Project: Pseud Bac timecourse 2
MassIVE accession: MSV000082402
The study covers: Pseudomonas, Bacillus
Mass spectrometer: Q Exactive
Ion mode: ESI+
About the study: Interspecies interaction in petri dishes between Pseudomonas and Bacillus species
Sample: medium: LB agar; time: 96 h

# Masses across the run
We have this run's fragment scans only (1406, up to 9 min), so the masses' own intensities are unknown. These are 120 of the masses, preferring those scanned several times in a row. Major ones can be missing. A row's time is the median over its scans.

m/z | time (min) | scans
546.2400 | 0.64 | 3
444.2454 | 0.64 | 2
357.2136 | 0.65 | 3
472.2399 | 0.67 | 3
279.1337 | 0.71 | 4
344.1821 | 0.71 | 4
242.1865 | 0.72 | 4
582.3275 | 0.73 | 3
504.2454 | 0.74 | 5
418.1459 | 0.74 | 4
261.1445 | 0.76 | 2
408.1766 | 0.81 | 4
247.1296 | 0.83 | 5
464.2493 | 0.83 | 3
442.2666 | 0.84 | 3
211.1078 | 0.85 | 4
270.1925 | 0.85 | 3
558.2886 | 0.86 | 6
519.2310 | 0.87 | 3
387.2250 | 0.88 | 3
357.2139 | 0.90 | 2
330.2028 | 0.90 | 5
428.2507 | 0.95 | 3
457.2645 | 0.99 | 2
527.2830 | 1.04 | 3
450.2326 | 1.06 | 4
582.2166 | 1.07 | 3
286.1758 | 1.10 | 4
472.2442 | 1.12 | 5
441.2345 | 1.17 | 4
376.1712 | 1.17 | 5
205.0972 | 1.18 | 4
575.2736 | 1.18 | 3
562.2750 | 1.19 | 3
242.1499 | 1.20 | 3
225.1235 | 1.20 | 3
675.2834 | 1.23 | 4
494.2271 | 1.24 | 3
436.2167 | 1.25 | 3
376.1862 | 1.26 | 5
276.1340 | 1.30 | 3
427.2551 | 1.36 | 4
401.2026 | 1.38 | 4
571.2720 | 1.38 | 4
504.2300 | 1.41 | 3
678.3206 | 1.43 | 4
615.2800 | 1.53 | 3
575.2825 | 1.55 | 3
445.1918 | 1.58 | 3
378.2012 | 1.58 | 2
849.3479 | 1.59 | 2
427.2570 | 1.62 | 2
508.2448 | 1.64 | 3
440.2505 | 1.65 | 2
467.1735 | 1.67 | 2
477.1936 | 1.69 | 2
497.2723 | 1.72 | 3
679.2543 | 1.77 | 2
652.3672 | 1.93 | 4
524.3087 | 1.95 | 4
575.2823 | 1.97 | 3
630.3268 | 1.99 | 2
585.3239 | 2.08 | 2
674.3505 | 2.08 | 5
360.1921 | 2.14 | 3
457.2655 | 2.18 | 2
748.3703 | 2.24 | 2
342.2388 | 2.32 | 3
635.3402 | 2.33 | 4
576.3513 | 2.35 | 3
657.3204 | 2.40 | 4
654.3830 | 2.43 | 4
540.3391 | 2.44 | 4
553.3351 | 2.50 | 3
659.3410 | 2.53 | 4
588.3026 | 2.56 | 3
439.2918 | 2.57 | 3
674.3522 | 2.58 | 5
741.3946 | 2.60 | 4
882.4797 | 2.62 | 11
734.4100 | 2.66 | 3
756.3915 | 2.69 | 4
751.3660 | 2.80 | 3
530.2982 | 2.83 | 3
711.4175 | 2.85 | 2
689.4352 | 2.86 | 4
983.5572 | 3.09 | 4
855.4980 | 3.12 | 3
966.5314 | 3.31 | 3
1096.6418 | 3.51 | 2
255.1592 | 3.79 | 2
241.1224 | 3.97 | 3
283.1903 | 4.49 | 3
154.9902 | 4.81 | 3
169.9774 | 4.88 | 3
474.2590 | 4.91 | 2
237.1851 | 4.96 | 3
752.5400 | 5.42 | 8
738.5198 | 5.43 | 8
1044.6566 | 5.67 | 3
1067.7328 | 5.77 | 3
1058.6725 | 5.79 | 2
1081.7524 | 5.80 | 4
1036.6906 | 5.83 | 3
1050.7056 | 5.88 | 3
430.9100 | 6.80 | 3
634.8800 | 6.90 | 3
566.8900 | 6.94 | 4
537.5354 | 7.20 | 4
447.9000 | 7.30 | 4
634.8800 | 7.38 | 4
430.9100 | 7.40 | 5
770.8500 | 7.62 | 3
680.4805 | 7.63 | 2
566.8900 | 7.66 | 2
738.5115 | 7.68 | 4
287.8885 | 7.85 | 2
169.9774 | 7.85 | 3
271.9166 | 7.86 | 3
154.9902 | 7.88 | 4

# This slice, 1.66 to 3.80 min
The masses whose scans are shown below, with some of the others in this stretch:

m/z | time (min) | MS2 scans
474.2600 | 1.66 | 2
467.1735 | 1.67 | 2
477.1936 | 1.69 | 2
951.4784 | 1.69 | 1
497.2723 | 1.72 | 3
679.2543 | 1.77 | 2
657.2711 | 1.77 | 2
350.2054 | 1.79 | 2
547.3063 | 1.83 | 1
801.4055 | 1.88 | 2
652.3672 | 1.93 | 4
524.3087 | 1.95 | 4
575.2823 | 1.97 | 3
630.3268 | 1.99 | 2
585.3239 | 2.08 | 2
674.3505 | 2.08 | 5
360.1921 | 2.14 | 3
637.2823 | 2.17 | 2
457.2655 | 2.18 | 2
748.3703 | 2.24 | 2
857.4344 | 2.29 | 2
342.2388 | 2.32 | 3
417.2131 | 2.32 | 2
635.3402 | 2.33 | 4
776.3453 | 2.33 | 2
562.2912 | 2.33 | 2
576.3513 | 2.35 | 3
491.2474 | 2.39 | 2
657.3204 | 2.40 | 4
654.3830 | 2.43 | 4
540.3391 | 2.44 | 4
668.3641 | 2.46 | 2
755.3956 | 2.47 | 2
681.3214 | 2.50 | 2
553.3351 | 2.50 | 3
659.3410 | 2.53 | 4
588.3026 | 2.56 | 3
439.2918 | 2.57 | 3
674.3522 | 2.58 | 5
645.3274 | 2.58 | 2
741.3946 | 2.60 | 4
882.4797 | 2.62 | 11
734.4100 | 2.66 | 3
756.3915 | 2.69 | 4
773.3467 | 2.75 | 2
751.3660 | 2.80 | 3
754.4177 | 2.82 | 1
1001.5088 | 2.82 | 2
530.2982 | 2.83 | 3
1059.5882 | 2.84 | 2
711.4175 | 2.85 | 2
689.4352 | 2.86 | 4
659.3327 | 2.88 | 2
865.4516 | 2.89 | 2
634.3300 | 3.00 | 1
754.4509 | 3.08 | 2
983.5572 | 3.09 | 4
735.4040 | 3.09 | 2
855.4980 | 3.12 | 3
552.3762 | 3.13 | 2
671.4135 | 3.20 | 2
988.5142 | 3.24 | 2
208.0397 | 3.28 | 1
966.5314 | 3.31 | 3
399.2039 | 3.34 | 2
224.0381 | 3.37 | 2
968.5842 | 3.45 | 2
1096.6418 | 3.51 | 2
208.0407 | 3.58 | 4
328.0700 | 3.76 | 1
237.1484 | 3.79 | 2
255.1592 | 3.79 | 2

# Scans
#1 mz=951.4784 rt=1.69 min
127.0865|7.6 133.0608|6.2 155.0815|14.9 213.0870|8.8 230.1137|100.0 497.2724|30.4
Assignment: Small ions: 155.0815 C7H11N2O2+, 127.0865 C6H11N2O+.

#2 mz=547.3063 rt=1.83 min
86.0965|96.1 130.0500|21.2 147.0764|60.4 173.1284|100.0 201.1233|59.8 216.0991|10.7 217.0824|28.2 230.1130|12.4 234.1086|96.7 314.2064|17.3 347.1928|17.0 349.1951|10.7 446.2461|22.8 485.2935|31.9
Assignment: Small ions: 173.1284 C8H17N2O2+, 147.0764 C5H11N2O3+, 130.0500 C5H8NO3+, 86.0965 C5H12N+.

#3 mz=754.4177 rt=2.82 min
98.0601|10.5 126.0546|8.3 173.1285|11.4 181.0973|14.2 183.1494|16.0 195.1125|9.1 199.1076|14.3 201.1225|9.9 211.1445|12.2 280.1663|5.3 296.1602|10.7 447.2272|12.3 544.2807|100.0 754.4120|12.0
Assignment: C35H60N7O9S+; most likely C35H59N7O9S as [M+H]+. No structure assigned. Estimated probability 0.79.
Peaks: 754.4120: C35H60N7O9S+ precursor; 447.2272: C19H35N4O6S+; 296.1602: C14H22N3O4+; 280.1663: C14H22N3O3+; 211.1445: C11H19N2O2+; 199.1076: C9H15N2O3+; 195.1125: C10H15N2O2+; 183.1494: C10H19N2O+; 181.0973: C9H13N2O2+; 173.1285: C8H17N2O2+; 126.0546: C6H8NO2+; 98.0601: C5H8NO+
Chance of each structure for C35H59N7O9S [M+H]+: CCC(C)C(NC(=O)C1CCCN1)C(=O)N1CCCC1C(=O)N1CCCC1C(=O)NC(C(=O)NC(C(=O)NC(CCSC)C(=O)O)C(C)C)C(C)O (in silico), p=0.11; something else, p=0.89

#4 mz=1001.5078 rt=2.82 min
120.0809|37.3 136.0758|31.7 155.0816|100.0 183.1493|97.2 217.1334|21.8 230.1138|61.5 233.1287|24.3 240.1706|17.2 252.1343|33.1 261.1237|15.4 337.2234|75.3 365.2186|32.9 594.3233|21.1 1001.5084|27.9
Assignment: [M+H]+ of C50H68N10O12; a weak lead is CCC(C)C(NC(=O)C1CCCN1C(=O)CNC(=O)C1CCCN1C(=O)C(Cc1ccccc1)NC(=O)C1CCCN1C(=O)C(N)Cc1ccc(O)cc1)C(=O)N1CCCC1C(=O)NC(CC(N)=O)C(=O)O or something close to it. Estimated probability 0.52.
Peaks: 1001.5084: C50H69N10O12+ precursor; 261.1237: C14H17N2O3+; 252.1343: C12H18N3O3+; 240.1706: C12H22N3O2+; 233.1287: C13H17N2O2+; 230.1138: C9H16N3O4+; 217.1334: C13H17N2O+; 183.1493: C10H19N2O+; 155.0816: C7H11N2O2+; 136.0758: C8H10NO+; 120.0809: C8H10N+
Chance of each structure for C50H68N10O12 [M+H]+: CCC(C)C(NC(=O)C1CCCN1C(=O)CNC(=O)C1CCCN1C(=O)C(Cc1ccccc1)NC(=O)C1CCCN1C(=O)C(N)Cc1ccc(O)cc1)C(=O)N1CCCC1C(=O)NC(CC(N)=O)C(=O)O, p=0.39; something else, p=0.61

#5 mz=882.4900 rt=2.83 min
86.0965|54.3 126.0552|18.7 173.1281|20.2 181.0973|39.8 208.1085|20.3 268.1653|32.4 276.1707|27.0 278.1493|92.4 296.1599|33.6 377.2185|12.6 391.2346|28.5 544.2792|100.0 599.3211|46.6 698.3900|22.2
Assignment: Small ions: 126.0552 C6H8NO2+, 86.0965 C5H12N+.

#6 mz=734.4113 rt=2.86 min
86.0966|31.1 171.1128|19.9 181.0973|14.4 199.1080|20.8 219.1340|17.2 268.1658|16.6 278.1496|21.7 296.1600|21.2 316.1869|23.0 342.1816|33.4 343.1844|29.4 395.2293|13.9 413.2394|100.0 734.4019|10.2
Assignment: Tentative composition C35H56N7O10+. Estimated probability 0.55.
Peaks: 734.4019: C35H56N7O10+ precursor; 342.1816: C19H24N3O3+; 316.1869: C14H26N3O5+; 296.1600: C14H22N3O4+; 278.1496: C14H20N3O3+; 268.1658: C13H22N3O3+; 219.1340: C9H19N2O4+; 199.1080: C9H15N2O3+; 181.0973: C9H13N2O2+; 171.1128: C8H15N2O2+; 86.0966: C5H12N+

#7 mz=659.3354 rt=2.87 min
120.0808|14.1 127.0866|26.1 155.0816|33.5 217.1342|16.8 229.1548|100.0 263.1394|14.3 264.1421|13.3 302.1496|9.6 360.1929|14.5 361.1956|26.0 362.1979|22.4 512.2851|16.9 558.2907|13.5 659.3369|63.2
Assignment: C30H48N6NaO9+; most likely C30H48N6O9 as [M+Na]+. No structure assigned. This ion alone may not settle the call. Estimated probability 0.85.
Peaks: 659.3369: C30H48N6NaO9+ precursor; 302.1496: C16H20N3O3+; 263.1394: C14H19N2O3+; 229.1548: C11H21N2O3+; 217.1342: C13H17N2O+; 155.0816: C7H11N2O2+; 127.0866: C6H11N2O+; 120.0808: C8H10N+

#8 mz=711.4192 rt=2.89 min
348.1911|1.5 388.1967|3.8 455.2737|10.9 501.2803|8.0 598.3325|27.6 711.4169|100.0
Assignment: C34H56N8NaO7+; most likely C34H56N8O7 as [M+Na]+. No structure assigned. Estimated probability 0.97.
Peaks: 711.4169: C34H56N8NaO7+ precursor; 598.3325: C28H45N7NaO6+ loss of C6H11NO
Chance of each structure for C34H56N8O7 [M+Na]+: CC(C)CC(NC(=O)C1CCCN1C(=O)C(CC(C)C)NC(=O)C1CCCN1C(=O)C(CC(C)C)NC(=O)C(N)Cc1cnc[nH]1)C(=O)O, p=0.27; something else, p=0.73

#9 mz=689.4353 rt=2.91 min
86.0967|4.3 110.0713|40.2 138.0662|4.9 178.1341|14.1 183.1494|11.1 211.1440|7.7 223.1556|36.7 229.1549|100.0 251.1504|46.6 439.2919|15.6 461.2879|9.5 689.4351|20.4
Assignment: Comes out with scan 8, and together they fit one molecule, C34H56N8O7, as [M+Na]+ there and [M+H]+ here. [M+H]+ of C34H56N8O7; a weak lead is CC(C)CC(NC(=O)C1CCCN1C(=O)C(CC(C)C)NC(=O)C1CCCN1C(=O)C(CC(C)C)NC(=O)C(N)Cc1cnc[nH]1)C(=O)O or something close to it. Estimated probability 0.51.
Peaks: 689.4351: C34H57N8O7+ precursor; 461.2879: C23H37N6O4+; 251.1504: C12H19N4O2+; 229.1549: C11H21N2O3+; 223.1556: C11H19N4O+; 211.1440: C11H19N2O2+; 183.1494: C10H19N2O+; 178.1341: C10H16N3+; 138.0662: C6H8N3O+; 110.0713: C5H8N3+; 86.0967: C5H12N+
Chance of each structure for C34H56N8O7 [M+H]+: CC(C)CC(NC(=O)C1CCCN1C(=O)C(CC(C)C)NC(=O)C1CCCN1C(=O)C(CC(C)C)NC(=O)C(N)Cc1cnc[nH]1)C(=O)O, p=0.31; CC(C)CC(N)C(=O)NC(Cc1cnc[nH]1)C(=O)NC(CC(C)C)C(=O)N1CCCC1C(=O)NC(CC(C)C)C(=O)N1CCCC1C(=O)O, p=0.04; something else, p=0.65

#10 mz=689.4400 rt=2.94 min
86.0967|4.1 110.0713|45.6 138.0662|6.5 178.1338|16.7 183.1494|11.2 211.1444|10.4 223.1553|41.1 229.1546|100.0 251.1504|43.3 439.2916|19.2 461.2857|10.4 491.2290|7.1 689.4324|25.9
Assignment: Elutes with scan 8, and together they fit one molecule, C34H56N8O7, as [M+Na]+ there and [M+H]+ here. Going by this scan only: Small ions: 138.0662 C6H8N3O+, 110.0713 C5H8N3+.

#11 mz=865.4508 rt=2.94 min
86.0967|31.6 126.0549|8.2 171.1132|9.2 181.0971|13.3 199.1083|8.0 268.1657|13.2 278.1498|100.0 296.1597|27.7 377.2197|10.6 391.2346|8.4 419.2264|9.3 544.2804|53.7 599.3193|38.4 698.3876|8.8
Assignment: Small ions: 171.1132 C8H15N2O2+, 126.0549 C6H8NO2+, 86.0967 C5H12N+.

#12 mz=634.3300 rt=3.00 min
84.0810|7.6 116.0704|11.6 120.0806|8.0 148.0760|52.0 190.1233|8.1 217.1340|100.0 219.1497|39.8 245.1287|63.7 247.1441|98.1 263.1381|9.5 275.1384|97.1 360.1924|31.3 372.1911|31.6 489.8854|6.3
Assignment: Small ions: 120.0806 C8H10N+, 116.0704 C5H10NO2+, 84.0810 C5H10N+.

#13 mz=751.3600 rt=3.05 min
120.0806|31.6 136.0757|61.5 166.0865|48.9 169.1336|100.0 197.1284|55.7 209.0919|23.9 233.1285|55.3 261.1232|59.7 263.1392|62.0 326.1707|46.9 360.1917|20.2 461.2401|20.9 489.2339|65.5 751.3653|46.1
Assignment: Small ions: 169.1336 C9H17N2O+, 136.0757 C8H10NO+, 120.0806 C8H10N+. Formula candidates: C32H55N4O16+ 0.15.

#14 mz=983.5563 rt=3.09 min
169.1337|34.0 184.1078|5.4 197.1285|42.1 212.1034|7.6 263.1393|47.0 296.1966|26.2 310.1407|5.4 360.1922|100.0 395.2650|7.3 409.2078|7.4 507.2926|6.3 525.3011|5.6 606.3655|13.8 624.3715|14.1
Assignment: C48H75N10O12+; most likely C48H74N10O12 as [M+H]+. No structure assigned. Estimated probability 0.81. Likely class: Polypeptides.
Peaks: 296.1966: C15H26N3O3+; 263.1393: C14H19N2O3+; 212.1034: C9H14N3O3+; 197.1285: C10H17N2O2+; 184.1078: C8H14N3O2+; 169.1337: C9H17N2O+

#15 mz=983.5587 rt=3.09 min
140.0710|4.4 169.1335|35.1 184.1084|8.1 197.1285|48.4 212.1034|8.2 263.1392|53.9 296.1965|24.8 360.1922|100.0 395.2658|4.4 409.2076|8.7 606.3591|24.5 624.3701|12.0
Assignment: C48H75N10O12+; most likely C48H74N10O12 as [M+H]+. No structure assigned. Estimated probability 0.81. Likely class: Polypeptides.
Peaks: 296.1965: C15H26N3O3+; 263.1392: C14H19N2O3+; 212.1034: C9H14N3O3+; 197.1285: C10H17N2O2+; 184.1084: C8H14N3O2+; 169.1335: C9H17N2O+; 140.0710: C7H10NO2+

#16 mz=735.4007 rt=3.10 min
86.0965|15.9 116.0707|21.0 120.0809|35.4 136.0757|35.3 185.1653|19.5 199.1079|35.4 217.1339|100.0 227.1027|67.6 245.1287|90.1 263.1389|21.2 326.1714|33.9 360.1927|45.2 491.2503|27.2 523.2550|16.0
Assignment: Small ions: 136.0757 C8H10NO+, 120.0809 C8H10N+, 116.0707 C5H10NO2+, 86.0965 C5H12N+.

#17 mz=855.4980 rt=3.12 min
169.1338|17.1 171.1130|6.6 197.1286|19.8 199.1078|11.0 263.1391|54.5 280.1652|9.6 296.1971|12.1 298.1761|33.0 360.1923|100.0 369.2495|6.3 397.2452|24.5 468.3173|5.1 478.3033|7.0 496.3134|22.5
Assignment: [M+H]+ of C43H66N8O10; a weak lead is CC(C)C(NC(=O)C(NC(=O)C1CCCN1C(=O)C(N)C(C)O)C(C)C)C(=O)NC(C(=O)N1CCCC1C(=O)N1CCCC1C(=O)NC(Cc1ccccc1)C(=O)O)C(C)C or something close to it. Estimated probability 0.64. Likely class: Polypeptides.
Peaks: 298.1761: C14H24N3O4+; 296.1971: C15H26N3O3+; 280.1652: C14H22N3O3+; 263.1391: C14H19N2O3+; 199.1078: C9H15N2O3+; 197.1286: C10H17N2O2+; 171.1130: C8H15N2O2+; 169.1338: C9H17N2O+

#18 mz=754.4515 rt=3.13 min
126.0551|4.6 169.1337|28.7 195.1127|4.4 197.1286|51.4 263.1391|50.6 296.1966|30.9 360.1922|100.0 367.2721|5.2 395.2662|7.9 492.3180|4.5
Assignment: C39H60N7O8+; most likely C39H59N7O8 as [M+H]+. No structure assigned. Estimated probability 0.88. Likely class: Polypeptides.
Peaks: 492.3180: C25H42N5O5+; 395.2662: C20H35N4O4+; 296.1966: C15H26N3O3+; 263.1391: C14H19N2O3+; 197.1286: C10H17N2O2+; 195.1127: C10H15N2O2+; 169.1337: C9H17N2O+; 126.0551: C6H8NO2+
Chance of each structure for C39H59N7O8 [M+H]+: CC(C)C(N)C(=O)N1CCCC1C(=O)NC(C(=O)NC(C(=O)N1CCCC1C(=O)N1CCCC1C(=O)NC(Cc1ccccc1)C(=O)O)C(C)C)C(C)C (in silico), p=0.12; something else, p=0.88

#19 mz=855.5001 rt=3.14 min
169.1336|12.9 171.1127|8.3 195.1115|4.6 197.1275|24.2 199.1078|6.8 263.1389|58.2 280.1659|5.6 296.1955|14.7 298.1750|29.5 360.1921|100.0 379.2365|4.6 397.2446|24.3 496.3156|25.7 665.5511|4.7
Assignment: [M+H]+ of C43H66N8O10; a weak lead is CC(C)C(NC(=O)C(NC(=O)C1CCCN1C(=O)C(N)C(C)O)C(C)C)C(=O)NC(C(=O)N1CCCC1C(=O)N1CCCC1C(=O)NC(Cc1ccccc1)C(=O)O)C(C)C or something close to it. Estimated probability 0.63.
Peaks: 379.2365: C20H27N8+; 298.1750: C12H22N6O3+•; 280.1659: C14H22N3O3+; 263.1389: C14H19N2O3+; 199.1078: C9H15N2O3+; 197.1275: C8H15N5O+•; 171.1127: C8H15N2O2+; 169.1336: C9H17N2O+

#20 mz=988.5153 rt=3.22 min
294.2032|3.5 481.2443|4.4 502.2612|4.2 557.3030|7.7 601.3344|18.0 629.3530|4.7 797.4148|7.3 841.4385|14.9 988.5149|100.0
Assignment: Tentative composition C48H71N9NaO12+. This ion alone may not settle the call. Estimated probability 0.72.

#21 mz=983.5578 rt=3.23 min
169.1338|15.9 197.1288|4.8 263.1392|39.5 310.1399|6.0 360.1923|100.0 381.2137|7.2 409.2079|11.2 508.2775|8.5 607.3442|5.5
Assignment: C48H75N10O12+; most likely C48H74N10O12 as [M+H]+. No structure assigned. This scan alone may not settle the call. Estimated probability 0.73.
Peaks: 310.1399: C14H20N3O5+; 263.1392: C14H19N2O3+; 197.1288: C10H17N2O2+; 169.1338: C9H17N2O+

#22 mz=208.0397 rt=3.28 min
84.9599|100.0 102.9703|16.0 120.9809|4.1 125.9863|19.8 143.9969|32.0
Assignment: Likely calcium adduct ion: CaC7H10N3O2+. Estimated probability 0.80.

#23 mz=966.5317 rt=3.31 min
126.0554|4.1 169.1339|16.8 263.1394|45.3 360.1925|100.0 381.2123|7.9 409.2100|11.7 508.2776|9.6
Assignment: C48H72N9O12+; most likely C48H71N9O12 as [M+H]+. No structure assigned. Estimated probability 0.73.
Peaks: 263.1394: C14H19N2O3+; 169.1339: C9H17N2O+; 126.0554: C6H8NO2+

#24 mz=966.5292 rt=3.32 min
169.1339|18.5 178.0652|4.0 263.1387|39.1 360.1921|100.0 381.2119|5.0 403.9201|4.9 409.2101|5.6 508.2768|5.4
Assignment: C48H72N9O12+; most likely C48H71N9O12 as [M+H]+. No structure assigned. Estimated probability 0.72.
Peaks: 381.2119: C17H33O9+; 263.1387: C14H19N2O3+; 178.0652: C13H8N+; 169.1339: C9H17N2O+

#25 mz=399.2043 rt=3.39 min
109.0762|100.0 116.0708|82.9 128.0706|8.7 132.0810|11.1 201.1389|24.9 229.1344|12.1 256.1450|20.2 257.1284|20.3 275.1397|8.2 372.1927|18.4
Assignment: C21H27N4O4+; most likely C21H26N4O4 as [M+H]+. No structure assigned. Estimated probability 0.87. Likely class: Carboxylic acids and derivatives. This scan alone may not settle the call.
Peaks: 372.1927: C20H26N3O4+ loss of HCN; 275.1397: C15H19N2O3+ loss of C6H8N2O; 257.1284: C15H17N2O2+ loss of C6H10N2O2; 256.1450: C15H18N3O+ loss of C6H9NO3; 229.1344: C14H17N2O+ loss of C7H10N2O3; 201.1389: C13H17N2+ loss of C8H10N2O4; 132.0810: C9H10N+; 128.0706: C6H10NO2+; 116.0708: C5H10NO2+; 109.0762: C6H9N2+
Chance of each structure for C21H26N4O4 [M+H]+: N#CCN1CCCC1C(=O)NC(Cc1ccccc1)C(=O)N1CCCC1C(=O)O (in silico), p=0.14; something else, p=0.86

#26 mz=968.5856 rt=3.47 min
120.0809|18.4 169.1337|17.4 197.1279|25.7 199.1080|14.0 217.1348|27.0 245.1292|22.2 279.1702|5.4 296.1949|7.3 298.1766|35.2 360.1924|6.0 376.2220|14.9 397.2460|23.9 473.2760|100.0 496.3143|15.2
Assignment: [M+H]+ of C49H77N9O11; a weak lead is CC(C)CC(NC(=O)C(Cc1ccccc1)NC(=O)C1CCCN1C(=O)C1CCCN1C(=O)C(NC(=O)C(NC(=O)C(NC(=O)C1CCCN1C(=O)C(N)C(C)O)C(C)C)C(C)C)C(C)C)C(=O)O or something close to it. Estimated probability 0.51. Likely class: Polypeptides.
Peaks: 296.1949: C11H22N9O+; 279.1702: C15H23N2O3+; 245.1292: C14H17N2O2+; 199.1080: C9H15N2O3+; 197.1279: C10H17N2O2+; 169.1337: C9H17N2O+; 120.0809: C8H10N+
Chance of each structure for C49H77N9O11 [M+H]+: CC(C)CC(NC(=O)C(Cc1ccccc1)NC(=O)C1CCCN1C(=O)C1CCCN1C(=O)C(NC(=O)C(NC(=O)C(NC(=O)C1CCCN1C(=O)C(N)C(C)O)C(C)C)C(C)C)C(C)C)C(=O)O, p=0.29; something else, p=0.71

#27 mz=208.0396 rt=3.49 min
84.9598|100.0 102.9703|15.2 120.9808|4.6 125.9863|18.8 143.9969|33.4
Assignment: Likely calcium adduct ion: CaC7H10N3O2+. Estimated probability 0.80.

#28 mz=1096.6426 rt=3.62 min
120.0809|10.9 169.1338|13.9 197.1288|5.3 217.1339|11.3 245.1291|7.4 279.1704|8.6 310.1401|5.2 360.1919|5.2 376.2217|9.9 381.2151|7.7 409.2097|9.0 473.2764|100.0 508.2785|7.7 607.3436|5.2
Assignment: Small ions: 169.1338 C9H17N2O+, 120.0809 C8H10N+.

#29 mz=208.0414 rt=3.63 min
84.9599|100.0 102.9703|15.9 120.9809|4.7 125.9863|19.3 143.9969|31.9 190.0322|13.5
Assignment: Reads as inorganic or metal-containing ion. Estimated probability 0.80.

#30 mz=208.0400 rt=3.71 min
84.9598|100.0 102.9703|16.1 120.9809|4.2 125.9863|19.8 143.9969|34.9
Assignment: Likely calcium adduct ion: CaC7H10N3O2+. Estimated probability 0.80.

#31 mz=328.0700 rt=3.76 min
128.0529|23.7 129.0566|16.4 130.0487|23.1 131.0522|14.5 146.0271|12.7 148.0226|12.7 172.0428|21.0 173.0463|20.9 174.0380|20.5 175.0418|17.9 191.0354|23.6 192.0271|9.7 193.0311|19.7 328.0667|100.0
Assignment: Unknown.

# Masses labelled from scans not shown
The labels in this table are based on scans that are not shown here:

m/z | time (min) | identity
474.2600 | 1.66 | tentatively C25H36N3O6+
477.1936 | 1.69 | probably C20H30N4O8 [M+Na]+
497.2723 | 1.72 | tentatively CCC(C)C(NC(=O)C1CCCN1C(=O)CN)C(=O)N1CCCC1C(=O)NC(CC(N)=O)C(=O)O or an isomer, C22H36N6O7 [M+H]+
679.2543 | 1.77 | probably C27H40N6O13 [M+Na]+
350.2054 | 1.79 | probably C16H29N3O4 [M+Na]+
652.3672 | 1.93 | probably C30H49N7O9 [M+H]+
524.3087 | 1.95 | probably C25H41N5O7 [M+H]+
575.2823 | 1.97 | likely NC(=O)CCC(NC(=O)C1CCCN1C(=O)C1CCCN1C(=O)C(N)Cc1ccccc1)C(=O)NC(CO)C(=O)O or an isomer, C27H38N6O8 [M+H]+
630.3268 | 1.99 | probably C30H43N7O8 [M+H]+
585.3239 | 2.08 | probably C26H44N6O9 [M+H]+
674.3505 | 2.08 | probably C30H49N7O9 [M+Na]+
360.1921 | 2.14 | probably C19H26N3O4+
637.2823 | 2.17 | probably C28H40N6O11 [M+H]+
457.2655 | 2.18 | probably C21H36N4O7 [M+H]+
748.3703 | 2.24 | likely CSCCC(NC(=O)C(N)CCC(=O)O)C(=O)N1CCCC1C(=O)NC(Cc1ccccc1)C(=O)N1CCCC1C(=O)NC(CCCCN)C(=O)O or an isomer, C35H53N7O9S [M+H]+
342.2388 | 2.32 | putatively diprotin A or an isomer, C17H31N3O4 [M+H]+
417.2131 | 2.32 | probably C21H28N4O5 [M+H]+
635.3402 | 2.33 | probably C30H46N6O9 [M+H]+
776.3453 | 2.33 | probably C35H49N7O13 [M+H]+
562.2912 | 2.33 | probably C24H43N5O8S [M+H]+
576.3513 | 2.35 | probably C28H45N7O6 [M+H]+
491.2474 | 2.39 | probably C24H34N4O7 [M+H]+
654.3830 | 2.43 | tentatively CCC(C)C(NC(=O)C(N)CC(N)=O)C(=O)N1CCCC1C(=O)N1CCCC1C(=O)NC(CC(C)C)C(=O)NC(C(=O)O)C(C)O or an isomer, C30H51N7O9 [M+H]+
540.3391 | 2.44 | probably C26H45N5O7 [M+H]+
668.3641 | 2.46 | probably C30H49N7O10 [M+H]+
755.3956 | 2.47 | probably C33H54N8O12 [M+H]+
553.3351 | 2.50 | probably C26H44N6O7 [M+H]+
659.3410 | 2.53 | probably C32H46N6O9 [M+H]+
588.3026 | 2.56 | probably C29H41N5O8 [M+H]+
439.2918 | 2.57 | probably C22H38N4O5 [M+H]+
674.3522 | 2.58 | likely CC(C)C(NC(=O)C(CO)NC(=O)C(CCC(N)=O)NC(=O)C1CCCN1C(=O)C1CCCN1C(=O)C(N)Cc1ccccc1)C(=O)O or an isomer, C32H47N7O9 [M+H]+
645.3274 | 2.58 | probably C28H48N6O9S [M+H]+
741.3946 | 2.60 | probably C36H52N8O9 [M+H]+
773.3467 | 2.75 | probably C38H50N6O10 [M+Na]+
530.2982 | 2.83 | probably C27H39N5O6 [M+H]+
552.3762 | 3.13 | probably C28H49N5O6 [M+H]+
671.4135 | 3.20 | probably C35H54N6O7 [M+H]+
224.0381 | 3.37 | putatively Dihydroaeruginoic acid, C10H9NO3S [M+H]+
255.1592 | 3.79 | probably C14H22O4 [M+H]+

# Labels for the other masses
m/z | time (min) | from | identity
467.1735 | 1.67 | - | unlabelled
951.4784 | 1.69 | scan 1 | unlabelled
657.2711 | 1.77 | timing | probably [M+H]+ of the molecule that gives 679.2543 (C27H40N6O13)
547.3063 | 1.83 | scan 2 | unlabelled
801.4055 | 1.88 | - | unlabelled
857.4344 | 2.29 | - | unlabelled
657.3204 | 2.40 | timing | probably [M+Na]+ of the molecule that gives 635.3402 (C30H46N6O9)
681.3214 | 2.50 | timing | probably [M+Na]+ of the molecule that gives 659.3410 (C32H46N6O9)
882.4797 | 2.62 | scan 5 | unlabelled
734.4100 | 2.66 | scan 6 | tentatively C35H56N7O10+
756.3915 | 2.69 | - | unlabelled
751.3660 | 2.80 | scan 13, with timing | probably [M+H]+ of the molecule that gives 773.3467 (C38H50N6O10)
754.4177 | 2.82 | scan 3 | probably C35H59N7O9S [M+H]+
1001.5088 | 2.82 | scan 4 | tentatively CCC(C)C(NC(=O)C1CCCN1C(=O)CNC(=O)C1CCCN1C(=O)C(Cc1ccccc1)NC(=O)C1CCCN1C(=O)C(N)Cc1ccc(O)cc1)C(=O)N1CCCC1C(=O)NC(CC(N)=O)C(=O)O or an isomer, C50H68N10O12 [M+H]+
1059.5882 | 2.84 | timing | probably [2M+H]+ of the molecule that gives 530.2982 (C27H39N5O6)
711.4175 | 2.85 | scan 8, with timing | probably [M+Na]+ of the molecule that gives 689.4352 (C34H56N8O7)
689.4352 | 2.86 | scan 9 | tentatively CC(C)CC(NC(=O)C1CCCN1C(=O)C(CC(C)C)NC(=O)C1CCCN1C(=O)C(CC(C)C)NC(=O)C(N)Cc1cnc[nH]1)C(=O)O or an isomer, C34H56N8O7 [M+H]+
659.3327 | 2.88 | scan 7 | probably C30H48N6O9 [M+Na]+
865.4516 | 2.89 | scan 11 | unlabelled
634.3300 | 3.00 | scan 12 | unlabelled
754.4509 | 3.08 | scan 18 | probably C39H59N7O8 [M+H]+
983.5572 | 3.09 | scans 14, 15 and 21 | probably C48H74N10O12 [M+H]+
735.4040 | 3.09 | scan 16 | unlabelled
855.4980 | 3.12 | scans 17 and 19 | tentatively CC(C)C(NC(=O)C(NC(=O)C1CCCN1C(=O)C(N)C(C)O)C(C)C)C(=O)NC(C(=O)N1CCCC1C(=O)N1CCCC1C(=O)NC(Cc1ccccc1)C(=O)O)C(C)C or an isomer, C43H66N8O10 [M+H]+
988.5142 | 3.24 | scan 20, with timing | probably [M+Na]+ of the molecule that gives 966.5314 (C48H71N9O12)
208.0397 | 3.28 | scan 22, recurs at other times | probably a calcium adduct ion (perhaps background, or a peak's tail)
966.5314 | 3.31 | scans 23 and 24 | probably C48H71N9O12 [M+H]+
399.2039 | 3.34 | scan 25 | probably C21H26N4O4 [M+H]+
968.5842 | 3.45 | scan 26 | tentatively CC(C)CC(NC(=O)C(Cc1ccccc1)NC(=O)C1CCCN1C(=O)C1CCCN1C(=O)C(NC(=O)C(NC(=O)C(NC(=O)C1CCCN1C(=O)C(N)C(C)O)C(C)C)C(C)C)C(C)C)C(=O)O or an isomer, C49H77N9O11 [M+H]+
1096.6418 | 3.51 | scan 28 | unlabelled
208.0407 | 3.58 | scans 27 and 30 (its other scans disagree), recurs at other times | probably a calcium adduct ion (perhaps background, or a peak's tail)
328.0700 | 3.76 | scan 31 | unlabelled
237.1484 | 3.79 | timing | probably [M+H-H2O]+ of the molecule that gives 255.1592 (C14H22O4)

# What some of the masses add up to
- At 1.77 min, 2 masses probably come from one molecule, C27H40N6O13: 679.2543 [M+Na]+ and 657.2711 [M+H]+.
- At 2.33 min, 2 masses probably come from one molecule, C30H46N6O9: 635.3402 [M+H]+ and 657.3204 [M+Na]+.
- At 2.53 min, 2 masses probably come from one molecule, C32H46N6O9: 659.3410 [M+H]+ and 681.3214 [M+Na]+.
- At 2.75 min, 2 masses probably come from one molecule, C38H50N6O10: 773.3467 [M+Na]+ and 751.3660 [M+H]+.
- At 2.83 min, 2 masses probably come from one molecule, C27H39N5O6: 530.2982 [M+H]+ and 1059.5882 [2M+H]+.
- At 2.86 min, 2 masses probably come from one molecule, tentatively CC(C)CC(NC(=O)C1CCCN1C(=O)C(CC(C)C)NC(=O)C1CCCN1C(=O)C(CC(C)C)NC(=O)C(N)Cc1cnc[nH]1)C(=O)O or an isomer (C34H56N8O7): 689.4352 [M+H]+ and 711.4175 [M+Na]+.
- At 3.31 min, 2 masses probably come from one molecule, C48H71N9O12: 966.5314 [M+H]+ and 988.5142 [M+Na]+.
- At 3.79 min, 2 masses probably come from one molecule, C14H22O4: 255.1592 [M+H]+ and 237.1484 [M+H-H2O]+.